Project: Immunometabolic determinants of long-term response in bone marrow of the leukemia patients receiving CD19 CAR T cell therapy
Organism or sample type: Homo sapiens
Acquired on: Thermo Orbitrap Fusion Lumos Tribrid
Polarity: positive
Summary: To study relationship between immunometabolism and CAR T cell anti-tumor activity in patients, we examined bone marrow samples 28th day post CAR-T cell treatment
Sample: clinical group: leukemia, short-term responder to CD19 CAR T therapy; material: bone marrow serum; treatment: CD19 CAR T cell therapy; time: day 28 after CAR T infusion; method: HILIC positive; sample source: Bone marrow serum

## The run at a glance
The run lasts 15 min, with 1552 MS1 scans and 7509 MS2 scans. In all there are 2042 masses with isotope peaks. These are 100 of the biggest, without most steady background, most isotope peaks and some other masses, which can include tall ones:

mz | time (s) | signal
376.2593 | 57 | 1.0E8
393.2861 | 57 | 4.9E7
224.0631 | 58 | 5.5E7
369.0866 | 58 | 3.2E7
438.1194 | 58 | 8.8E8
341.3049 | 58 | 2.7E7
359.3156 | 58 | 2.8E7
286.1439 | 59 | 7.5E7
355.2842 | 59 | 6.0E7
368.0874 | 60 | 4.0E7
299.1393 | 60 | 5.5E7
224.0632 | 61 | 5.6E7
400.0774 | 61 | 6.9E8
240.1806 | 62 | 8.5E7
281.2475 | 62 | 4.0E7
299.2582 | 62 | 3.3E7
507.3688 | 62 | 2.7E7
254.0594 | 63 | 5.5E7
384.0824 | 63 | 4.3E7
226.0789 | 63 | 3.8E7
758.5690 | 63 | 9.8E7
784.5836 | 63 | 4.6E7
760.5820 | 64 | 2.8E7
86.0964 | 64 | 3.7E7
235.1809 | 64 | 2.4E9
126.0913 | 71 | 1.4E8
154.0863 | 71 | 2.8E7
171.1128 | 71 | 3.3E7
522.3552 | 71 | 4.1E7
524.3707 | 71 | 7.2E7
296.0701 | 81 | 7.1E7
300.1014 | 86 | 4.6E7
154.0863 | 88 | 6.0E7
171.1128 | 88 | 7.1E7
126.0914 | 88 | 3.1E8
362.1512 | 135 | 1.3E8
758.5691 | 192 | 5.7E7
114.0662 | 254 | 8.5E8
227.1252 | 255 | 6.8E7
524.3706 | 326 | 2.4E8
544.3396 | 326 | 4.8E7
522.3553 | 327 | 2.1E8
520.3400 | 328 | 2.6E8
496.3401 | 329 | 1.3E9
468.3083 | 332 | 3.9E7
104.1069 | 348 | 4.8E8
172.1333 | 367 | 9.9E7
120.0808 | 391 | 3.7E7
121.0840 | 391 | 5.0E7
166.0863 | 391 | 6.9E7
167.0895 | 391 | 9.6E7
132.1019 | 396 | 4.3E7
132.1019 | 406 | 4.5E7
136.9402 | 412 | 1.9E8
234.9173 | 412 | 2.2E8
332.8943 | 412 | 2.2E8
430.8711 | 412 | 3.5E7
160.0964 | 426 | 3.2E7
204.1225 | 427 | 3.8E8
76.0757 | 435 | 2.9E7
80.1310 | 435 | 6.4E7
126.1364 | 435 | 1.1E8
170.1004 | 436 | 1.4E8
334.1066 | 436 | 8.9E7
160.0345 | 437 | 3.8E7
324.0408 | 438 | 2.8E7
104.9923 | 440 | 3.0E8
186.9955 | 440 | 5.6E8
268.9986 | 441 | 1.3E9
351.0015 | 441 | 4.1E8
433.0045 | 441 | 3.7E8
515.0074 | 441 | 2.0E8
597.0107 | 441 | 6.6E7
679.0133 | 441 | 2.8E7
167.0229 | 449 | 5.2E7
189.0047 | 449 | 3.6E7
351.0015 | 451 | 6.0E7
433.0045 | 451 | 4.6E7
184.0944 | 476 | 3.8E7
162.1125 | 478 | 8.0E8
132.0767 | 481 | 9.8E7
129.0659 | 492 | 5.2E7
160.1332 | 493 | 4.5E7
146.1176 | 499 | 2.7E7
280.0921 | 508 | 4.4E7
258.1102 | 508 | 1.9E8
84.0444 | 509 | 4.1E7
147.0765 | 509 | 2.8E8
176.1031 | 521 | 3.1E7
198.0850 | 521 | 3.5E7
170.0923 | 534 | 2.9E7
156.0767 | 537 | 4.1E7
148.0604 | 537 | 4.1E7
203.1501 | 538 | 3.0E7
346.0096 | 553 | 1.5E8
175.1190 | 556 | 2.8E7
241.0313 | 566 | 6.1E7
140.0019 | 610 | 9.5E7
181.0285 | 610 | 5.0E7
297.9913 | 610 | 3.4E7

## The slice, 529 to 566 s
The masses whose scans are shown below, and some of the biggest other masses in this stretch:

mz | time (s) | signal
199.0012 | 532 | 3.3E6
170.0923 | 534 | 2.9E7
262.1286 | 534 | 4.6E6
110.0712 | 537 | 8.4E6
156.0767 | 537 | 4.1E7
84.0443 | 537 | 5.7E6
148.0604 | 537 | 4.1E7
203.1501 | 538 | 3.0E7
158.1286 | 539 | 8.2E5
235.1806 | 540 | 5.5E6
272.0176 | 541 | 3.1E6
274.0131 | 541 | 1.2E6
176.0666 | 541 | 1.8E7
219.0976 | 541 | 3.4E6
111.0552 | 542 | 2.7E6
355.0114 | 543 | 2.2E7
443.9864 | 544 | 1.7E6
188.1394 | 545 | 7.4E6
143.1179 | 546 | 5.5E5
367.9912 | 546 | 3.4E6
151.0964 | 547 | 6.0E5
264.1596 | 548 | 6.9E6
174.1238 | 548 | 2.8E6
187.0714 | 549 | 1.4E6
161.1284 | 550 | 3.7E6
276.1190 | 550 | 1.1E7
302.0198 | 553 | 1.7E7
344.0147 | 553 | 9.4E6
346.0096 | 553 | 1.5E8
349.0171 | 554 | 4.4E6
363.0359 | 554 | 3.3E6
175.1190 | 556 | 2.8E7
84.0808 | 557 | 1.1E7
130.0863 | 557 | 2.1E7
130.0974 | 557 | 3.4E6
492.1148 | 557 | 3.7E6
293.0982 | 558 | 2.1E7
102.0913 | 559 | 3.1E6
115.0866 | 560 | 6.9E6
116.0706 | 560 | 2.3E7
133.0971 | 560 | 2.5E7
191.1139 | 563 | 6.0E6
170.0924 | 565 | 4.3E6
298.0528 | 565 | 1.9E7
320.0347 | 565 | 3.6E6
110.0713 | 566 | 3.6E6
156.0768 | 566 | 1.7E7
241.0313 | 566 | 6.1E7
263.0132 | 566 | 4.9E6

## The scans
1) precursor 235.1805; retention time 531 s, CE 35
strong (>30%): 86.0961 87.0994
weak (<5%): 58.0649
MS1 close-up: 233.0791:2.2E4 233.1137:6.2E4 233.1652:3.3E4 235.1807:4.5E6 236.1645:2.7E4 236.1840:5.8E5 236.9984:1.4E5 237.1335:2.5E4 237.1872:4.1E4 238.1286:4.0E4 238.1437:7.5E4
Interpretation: C14H23N2O+; most likely C14H22N2O as [M+H]+. No structure assigned. Likely class: Benzene and substituted derivatives.
Peak formulas, by exact mass:
86.0961 = C5H12N+

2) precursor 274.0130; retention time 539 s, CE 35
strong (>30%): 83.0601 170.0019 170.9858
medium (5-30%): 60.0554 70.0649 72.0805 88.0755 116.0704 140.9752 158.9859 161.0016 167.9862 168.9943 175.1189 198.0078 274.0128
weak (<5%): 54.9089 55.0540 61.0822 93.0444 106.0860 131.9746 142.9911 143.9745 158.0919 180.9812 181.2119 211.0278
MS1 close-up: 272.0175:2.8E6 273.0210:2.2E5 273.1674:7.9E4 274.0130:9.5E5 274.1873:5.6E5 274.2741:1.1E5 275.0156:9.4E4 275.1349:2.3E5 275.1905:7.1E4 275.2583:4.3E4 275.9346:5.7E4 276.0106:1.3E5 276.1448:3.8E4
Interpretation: Level 4: C8H7N3O6S | [M+H]+.
Peak formulas, by exact mass:
93.0444 = C5H5N2+
131.9746 = C3H2NO3S+
140.9752 = C4HN2O2S+
158.9859 = C4H3N2O3S+
161.0016 = C4H5N2O3S+
168.9943 = C7H5O3S+
170.0019 = C5H4N3O2S+
170.9858 = C5H3N2O3S+
274.0128 = precursor

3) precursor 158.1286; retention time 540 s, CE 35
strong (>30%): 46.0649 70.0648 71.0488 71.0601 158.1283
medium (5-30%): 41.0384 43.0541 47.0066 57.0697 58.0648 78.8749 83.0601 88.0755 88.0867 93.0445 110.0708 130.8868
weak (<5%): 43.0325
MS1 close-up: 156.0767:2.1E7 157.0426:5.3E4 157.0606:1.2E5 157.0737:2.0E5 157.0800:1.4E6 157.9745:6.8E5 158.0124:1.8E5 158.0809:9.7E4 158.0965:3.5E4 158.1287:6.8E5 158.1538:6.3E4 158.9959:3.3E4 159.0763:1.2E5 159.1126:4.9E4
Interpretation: C7H16N3O+; most likely C7H15N3O as [M+H]+. No structure assigned. The spectrum may be mixed.
Peak formulas, by exact mass:
41.0384 = C3H5+
43.0541 = C3H7+
46.0649 = C2H8N+
57.0697 = C4H9+
58.0648 = C3H8N+
70.0648 = C4H8N+ loss of C3H8N2O
71.0488 = C4H7O+ loss of C3H9N3
71.0601 = C3H7N2+ loss of C4H9NO
83.0601 = C4H7N2+ loss of C3H9NO
88.0755 = C4H10NO+ loss of C3H6N2
88.0867 = C3H10N3+ loss of C4H6O
110.0708 = C5H8N3+
158.1283 = precursor

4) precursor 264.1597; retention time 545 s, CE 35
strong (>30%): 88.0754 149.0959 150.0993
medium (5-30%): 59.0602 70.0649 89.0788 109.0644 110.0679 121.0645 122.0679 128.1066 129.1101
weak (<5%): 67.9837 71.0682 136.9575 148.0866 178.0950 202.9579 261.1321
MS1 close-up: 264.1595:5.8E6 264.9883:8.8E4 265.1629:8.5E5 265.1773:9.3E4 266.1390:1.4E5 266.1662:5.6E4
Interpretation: C15H22NO3+; most likely C15H21NO3 as [M+H]+. No structure assigned. Much of the strong signal is not assigned to this ion.

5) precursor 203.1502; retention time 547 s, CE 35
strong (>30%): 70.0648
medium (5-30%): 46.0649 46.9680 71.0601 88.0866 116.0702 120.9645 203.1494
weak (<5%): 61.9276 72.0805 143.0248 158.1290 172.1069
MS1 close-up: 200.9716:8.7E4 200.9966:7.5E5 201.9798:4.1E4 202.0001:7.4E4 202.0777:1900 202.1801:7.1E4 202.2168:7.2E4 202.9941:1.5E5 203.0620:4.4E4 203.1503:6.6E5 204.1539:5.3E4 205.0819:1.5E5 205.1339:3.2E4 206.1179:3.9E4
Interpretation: C8H19N4O2+; most likely C8H18N4O2 as [M+H]+. No structure assigned.
Peak formulas, by exact mass:
46.0649 = C2H8N+
70.0648 = C4H8N+
71.0601 = C3H7N2+
88.0866 = C3H10N3+
116.0702 = C5H10NO2+ loss of C3H9N3
203.1494 = precursor

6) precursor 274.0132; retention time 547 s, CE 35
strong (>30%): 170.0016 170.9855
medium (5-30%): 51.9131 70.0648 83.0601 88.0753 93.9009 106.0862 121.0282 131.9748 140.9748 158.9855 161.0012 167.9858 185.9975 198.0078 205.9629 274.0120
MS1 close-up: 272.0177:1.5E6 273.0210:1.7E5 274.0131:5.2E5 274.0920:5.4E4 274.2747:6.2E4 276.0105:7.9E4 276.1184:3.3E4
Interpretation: Candidate ion formulas, none certain: C8H8N3O6S+, score 0.65. Top candidate: [M+H]+ of C8H7N3O6S. If C8H8N3O6S+: fragments: 170.9855 C5H3N2O3S+, 170.0016 C5H4N3O2S+, 161.0012 C4H5N2O3S+, 158.9855 C4H3N2O3S+, 140.9748 C4HN2O2S+, 131.9748 C3H2NO3S+, 121.0282 C7H5O2+. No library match.

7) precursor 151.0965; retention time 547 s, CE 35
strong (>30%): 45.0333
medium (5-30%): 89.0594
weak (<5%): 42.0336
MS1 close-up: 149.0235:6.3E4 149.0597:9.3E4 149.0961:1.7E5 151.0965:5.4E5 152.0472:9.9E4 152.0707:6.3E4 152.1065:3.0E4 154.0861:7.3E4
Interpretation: Likely Triethylene glycol, OCCOCCOCCO (C6H14O4, [M+H]+).
Chance of each structure for C6H14O4 [M+H]+:
Triethylene glycol, OCCOCCOCCO, p=0.77
not listed, p=0.23
Peak formulas, by exact mass:
45.0333 = C2H5O+
89.0594 = C4H9O2+ (piece *CCOCCO)

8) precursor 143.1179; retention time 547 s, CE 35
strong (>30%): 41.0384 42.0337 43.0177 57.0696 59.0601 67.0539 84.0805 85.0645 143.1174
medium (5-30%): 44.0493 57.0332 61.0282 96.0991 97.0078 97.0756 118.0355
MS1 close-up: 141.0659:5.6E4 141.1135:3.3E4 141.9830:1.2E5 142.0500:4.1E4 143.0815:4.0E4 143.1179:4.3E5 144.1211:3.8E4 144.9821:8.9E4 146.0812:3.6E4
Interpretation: Composition C7H15N2O+; not identified further.
Peak formulas, by exact mass:
41.0384 = C3H5+
42.0337 = C2H4N+
43.0177 = C2H3O+
44.0493 = C2H6N+ loss of C5H9NO
57.0332 = C3H5O+ loss of C4H10N2
57.0696 = C4H9+ loss of C3H6N2O
59.0601 = C2H7N2+ loss of C5H8O
67.0539 = C5H7+ loss of C2H8N2O
84.0805 = C5H10N+ loss of C2H5NO
85.0645 = C5H9O+ loss of C2H6N2
97.0756 = C5H9N2+ loss of C2H6O
143.1174 = precursor

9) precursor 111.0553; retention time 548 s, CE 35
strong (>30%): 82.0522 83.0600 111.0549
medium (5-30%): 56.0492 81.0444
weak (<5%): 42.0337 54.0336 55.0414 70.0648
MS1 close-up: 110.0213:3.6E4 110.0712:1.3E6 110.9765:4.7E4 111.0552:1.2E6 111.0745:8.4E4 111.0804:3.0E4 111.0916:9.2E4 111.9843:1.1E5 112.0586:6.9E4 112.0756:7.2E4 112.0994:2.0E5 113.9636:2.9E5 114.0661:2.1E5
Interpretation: C5H7N2O+; most likely C5H6N2O as [M+H]+. No structure assigned.
Chance of each structure for C5H6N2O [M+H]+:
Imidazole-4-acetaldehyde, O=CCc1c[nH]cn1, p=0.49
not listed, p=0.51
Peak formulas, by exact mass:
56.0492 = C3H6N+ loss of C2HNO
81.0444 = C4H5N2+ loss of CH2O
83.0600 = C4H7N2+ loss of CO
111.0549 = precursor

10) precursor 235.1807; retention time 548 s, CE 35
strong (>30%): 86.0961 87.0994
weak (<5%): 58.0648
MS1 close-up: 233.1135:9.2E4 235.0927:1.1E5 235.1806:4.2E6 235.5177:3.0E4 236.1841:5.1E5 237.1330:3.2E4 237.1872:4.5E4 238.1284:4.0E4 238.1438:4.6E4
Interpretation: C14H23N2O+; most likely C14H22N2O as [M+H]+. No structure assigned.
Peak formulas, by exact mass:
58.0648 = C3H8N+
86.0961 = C5H12N+

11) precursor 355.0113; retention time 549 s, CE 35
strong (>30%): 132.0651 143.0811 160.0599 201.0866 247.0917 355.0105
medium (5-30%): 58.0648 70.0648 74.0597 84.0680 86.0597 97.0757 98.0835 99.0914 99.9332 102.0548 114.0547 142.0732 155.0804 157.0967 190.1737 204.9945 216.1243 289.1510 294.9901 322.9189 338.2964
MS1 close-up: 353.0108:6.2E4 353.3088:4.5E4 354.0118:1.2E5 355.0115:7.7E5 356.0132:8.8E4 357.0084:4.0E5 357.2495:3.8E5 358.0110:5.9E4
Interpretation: Losses from the precursor: C2H4O2 to 294.9901. Small ions: 143.0811 C6H11N2O2+, 132.0651 C5H10NO3+, 114.0547 C5H8NO2+, 102.0548 C4H8NO2+, 99.0914 C5H11N2+, 97.0757 C5H9N2+, 86.0597 C4H8NO+, 74.0597 C3H8NO+, 70.0648 C4H8N+, 58.0648 C3H8N+. No confident formula. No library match.

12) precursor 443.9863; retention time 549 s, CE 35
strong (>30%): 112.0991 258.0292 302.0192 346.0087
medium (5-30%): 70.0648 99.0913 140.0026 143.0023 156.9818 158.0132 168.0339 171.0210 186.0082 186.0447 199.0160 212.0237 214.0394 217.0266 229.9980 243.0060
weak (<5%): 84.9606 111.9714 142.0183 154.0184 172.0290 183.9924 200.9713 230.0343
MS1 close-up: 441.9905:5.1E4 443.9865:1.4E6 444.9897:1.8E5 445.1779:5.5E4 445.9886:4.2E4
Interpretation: Reads as iron adduct ion (FeC14H14NO12+).

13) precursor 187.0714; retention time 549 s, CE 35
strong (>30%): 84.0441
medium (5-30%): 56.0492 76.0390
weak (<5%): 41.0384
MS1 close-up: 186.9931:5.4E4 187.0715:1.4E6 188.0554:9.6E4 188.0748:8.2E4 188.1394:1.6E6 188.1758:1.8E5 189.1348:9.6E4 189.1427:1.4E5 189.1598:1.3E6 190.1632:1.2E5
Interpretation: Composition C7H11N2O4+; not identified further.
Chance of each structure:
NC(CCC(=O)O)C(=O)NCC(=O)O as [M+H-H2O]+, p=0.12
Pyroglutamylglycine, O=C(O)CNC(=O)C1CCC(O)=N1 as [M+H]+, p=0.08
not listed, p=0.80
Peak formulas, by exact mass:
41.0384 = C3H5+
56.0492 = C3H6N+
76.0390 = C2H6NO2+
84.0441 = C4H6NO+

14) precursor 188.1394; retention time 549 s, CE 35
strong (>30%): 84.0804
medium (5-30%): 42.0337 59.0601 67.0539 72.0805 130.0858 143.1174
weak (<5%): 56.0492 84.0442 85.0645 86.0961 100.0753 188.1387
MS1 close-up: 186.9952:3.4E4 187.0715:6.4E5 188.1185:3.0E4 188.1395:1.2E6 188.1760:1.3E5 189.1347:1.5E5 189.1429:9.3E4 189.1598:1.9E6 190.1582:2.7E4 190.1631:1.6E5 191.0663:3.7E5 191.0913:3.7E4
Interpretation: Neutral formula C8H17N3O2 ([M+H]+); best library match NIL, SMILES CC(N)=NCCCCC(N)C(=O)O.
Peak formulas, by exact mass:
42.0337 = C2H4N+
56.0492 = C3H6N+
59.0601 = C2H7N2+
67.0539 = C5H7+
84.0804 = C5H10N+
85.0645 = C5H9O+
86.0961 = C5H12N+
130.0858 = C6H12NO2+ (piece *CCCCC(N)C(=O)O)
143.1174 = C7H15N2O+ loss of CH3NO
188.1387 = precursor

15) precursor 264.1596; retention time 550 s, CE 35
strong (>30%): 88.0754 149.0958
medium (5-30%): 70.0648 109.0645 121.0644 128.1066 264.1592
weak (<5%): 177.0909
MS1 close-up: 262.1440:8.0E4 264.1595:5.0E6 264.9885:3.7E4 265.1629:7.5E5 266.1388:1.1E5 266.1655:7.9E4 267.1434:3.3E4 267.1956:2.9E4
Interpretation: Composition C15H22NO3+; not identified further.
Peak formulas, by exact mass:
70.0648 = C4H8N+
88.0754 = C4H10NO+
109.0645 = C7H9O+
121.0644 = C8H9O+
128.1066 = C7H14NO+
149.0958 = C10H13O+
264.1592 = precursor

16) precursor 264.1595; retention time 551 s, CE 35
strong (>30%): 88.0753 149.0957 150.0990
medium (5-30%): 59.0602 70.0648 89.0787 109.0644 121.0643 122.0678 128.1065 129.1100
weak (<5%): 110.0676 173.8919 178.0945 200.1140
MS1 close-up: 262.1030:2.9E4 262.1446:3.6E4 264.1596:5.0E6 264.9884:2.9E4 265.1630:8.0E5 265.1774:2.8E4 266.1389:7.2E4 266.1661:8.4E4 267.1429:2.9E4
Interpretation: C15H22NO3+; most likely C15H21NO3 as [M+H]+. No structure assigned. Much of the strong signal is not assigned to this ion.

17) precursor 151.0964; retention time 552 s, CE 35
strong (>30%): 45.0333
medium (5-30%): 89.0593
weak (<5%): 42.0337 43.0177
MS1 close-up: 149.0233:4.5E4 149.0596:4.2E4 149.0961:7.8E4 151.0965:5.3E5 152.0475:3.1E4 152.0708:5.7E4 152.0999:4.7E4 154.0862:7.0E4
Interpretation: Composition C6H15O4+; not identified further.
Peak formulas, by exact mass:
45.0333 = C2H5O+
89.0593 = C4H9O2+ loss of C2H6O2

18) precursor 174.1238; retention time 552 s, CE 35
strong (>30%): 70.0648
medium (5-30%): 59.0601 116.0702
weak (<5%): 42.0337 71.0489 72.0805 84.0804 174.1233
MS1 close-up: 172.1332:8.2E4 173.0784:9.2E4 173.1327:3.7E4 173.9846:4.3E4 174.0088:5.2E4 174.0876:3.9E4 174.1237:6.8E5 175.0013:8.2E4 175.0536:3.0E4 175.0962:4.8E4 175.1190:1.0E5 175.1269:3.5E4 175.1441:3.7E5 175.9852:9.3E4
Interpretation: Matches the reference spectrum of NIO. Formula C7H15N3O2, ion [M+H]+, structure CC(N)=NCCCC(N)C(=O)O.
Peak formulas, by exact mass:
42.0337 = C2H4N+
59.0601 = C2H7N2+
70.0648 = C4H8N+
71.0489 = C4H7O+
72.0805 = C4H10N+
116.0702 = C5H10NO2+ (piece *CCCC(N)C(=O)O)
174.1233 = precursor

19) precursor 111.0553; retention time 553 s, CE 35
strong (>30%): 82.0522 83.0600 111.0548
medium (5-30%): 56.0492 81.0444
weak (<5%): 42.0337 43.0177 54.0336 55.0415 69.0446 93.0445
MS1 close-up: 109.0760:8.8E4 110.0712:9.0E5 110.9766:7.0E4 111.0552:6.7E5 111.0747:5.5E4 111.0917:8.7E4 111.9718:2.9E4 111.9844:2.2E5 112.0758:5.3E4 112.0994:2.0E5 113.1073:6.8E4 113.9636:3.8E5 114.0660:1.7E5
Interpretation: C5H7N2O+; most likely C5H6N2O as [M+H]+. No structure assigned. Likely class: Azoles.
Chance of each structure for C5H6N2O [M+H]+:
Imidazole-4-acetaldehyde, O=CCc1c[nH]cn1, p=0.49
not listed, p=0.51
Peak formulas, by exact mass:
42.0337 = C2H4N+ loss of C3H3NO
56.0492 = C3H6N+ loss of C2HNO
81.0444 = C4H5N2+ loss of CH2O
83.0600 = C4H7N2+ loss of CO
111.0548 = precursor

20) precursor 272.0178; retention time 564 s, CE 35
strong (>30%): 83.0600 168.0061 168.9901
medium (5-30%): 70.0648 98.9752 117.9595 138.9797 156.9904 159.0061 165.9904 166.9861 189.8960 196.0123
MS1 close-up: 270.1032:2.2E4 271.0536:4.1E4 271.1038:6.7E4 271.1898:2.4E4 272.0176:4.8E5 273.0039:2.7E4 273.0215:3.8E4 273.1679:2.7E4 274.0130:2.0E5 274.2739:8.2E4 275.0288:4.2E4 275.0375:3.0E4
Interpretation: Small ions: 70.0648 C4H8N+. No confident formula. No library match.

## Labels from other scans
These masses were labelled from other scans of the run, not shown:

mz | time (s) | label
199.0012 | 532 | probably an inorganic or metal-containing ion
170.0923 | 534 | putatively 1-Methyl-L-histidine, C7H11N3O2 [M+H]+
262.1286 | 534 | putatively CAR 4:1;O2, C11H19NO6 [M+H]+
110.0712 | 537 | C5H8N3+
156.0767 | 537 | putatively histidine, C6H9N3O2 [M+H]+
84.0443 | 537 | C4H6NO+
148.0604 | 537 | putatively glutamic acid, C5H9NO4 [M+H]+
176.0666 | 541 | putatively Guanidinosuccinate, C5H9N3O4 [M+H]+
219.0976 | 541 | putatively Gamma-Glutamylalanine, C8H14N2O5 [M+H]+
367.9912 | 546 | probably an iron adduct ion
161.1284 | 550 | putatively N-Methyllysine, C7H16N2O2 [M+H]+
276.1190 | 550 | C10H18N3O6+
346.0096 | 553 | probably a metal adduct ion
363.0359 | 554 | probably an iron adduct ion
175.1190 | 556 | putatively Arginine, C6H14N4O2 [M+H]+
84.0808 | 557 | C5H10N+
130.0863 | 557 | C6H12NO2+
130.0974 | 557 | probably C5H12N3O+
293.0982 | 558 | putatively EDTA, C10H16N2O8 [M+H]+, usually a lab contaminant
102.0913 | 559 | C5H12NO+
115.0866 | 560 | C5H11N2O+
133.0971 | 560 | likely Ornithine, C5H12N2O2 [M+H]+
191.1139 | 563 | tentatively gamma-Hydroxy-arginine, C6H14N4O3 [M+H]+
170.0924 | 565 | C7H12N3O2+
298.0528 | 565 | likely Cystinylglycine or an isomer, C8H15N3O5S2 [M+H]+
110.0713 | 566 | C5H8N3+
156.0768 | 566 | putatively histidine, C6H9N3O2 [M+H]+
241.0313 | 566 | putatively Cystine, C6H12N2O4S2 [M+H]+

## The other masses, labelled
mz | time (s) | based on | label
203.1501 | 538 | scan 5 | probably C8H18N4O2 [M+H]+
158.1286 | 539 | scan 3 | probably C7H15N3O [M+H]+ (the spectrum may be mixed)
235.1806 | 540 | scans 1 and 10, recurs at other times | probably C14H22N2O [M+H]+ (perhaps background, or a peak's tail)
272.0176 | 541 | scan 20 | unlabelled
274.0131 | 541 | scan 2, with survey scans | probably an isotope peak of 272.0176, and not the ion that its scan alone suggests
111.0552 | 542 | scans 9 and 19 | probably C5H6N2O [M+H]+
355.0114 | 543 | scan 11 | unlabelled
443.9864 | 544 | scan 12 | probably an iron adduct ion
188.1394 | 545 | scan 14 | putatively NIL, C8H17N3O2 [M+H]+
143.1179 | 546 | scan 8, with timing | C7H15N2O+, probably an in-source fragment of the molecule that gives 188.1394 (putatively NIL)
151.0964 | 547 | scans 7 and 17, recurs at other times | likely Triethylene glycol, C6H14O4 [M+H]+, usually a lab contaminant (perhaps background, or a peak's tail)
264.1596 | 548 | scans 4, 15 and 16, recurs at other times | probably C15H21NO3 [M+H]+ (the spectrum may be mixed) (perhaps background, or a peak's tail)
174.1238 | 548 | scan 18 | putatively NIO, C7H15N3O2 [M+H]+
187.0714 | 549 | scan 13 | C7H11N2O4+
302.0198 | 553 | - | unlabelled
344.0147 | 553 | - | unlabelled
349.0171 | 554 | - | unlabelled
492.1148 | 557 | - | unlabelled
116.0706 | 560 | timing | probably [M+H-NH3]+ of the molecule that gives 133.0971 (likely Ornithine)
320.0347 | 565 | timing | probably [M+Na]+ of the molecule that gives 298.0528 (likely Cystinylglycine or an isomer)
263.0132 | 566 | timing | probably [M+Na]+ of the molecule that gives 241.0313 (putatively Cystine)

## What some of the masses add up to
- At 545 s, 2 masses probably come from one molecule, putatively NIL (C8H17N3O2): 188.1394 [M+H]+ and 143.1179 fragment.
- At 560 s, 2 masses probably come from one molecule, likely Ornithine (C5H12N2O2): 133.0971 [M+H]+ and 116.0706 [M+H-NH3]+.
- At 565 s, 2 masses probably come from one molecule, likely Cystinylglycine or an isomer (C8H15N3O5S2): 298.0528 [M+H]+ and 320.0347 [M+Na]+.
- At 566 s, 2 masses probably come from one molecule, putatively Cystine (C6H12N2O4S2): 241.0313 [M+H]+ and 263.0132 [M+Na]+.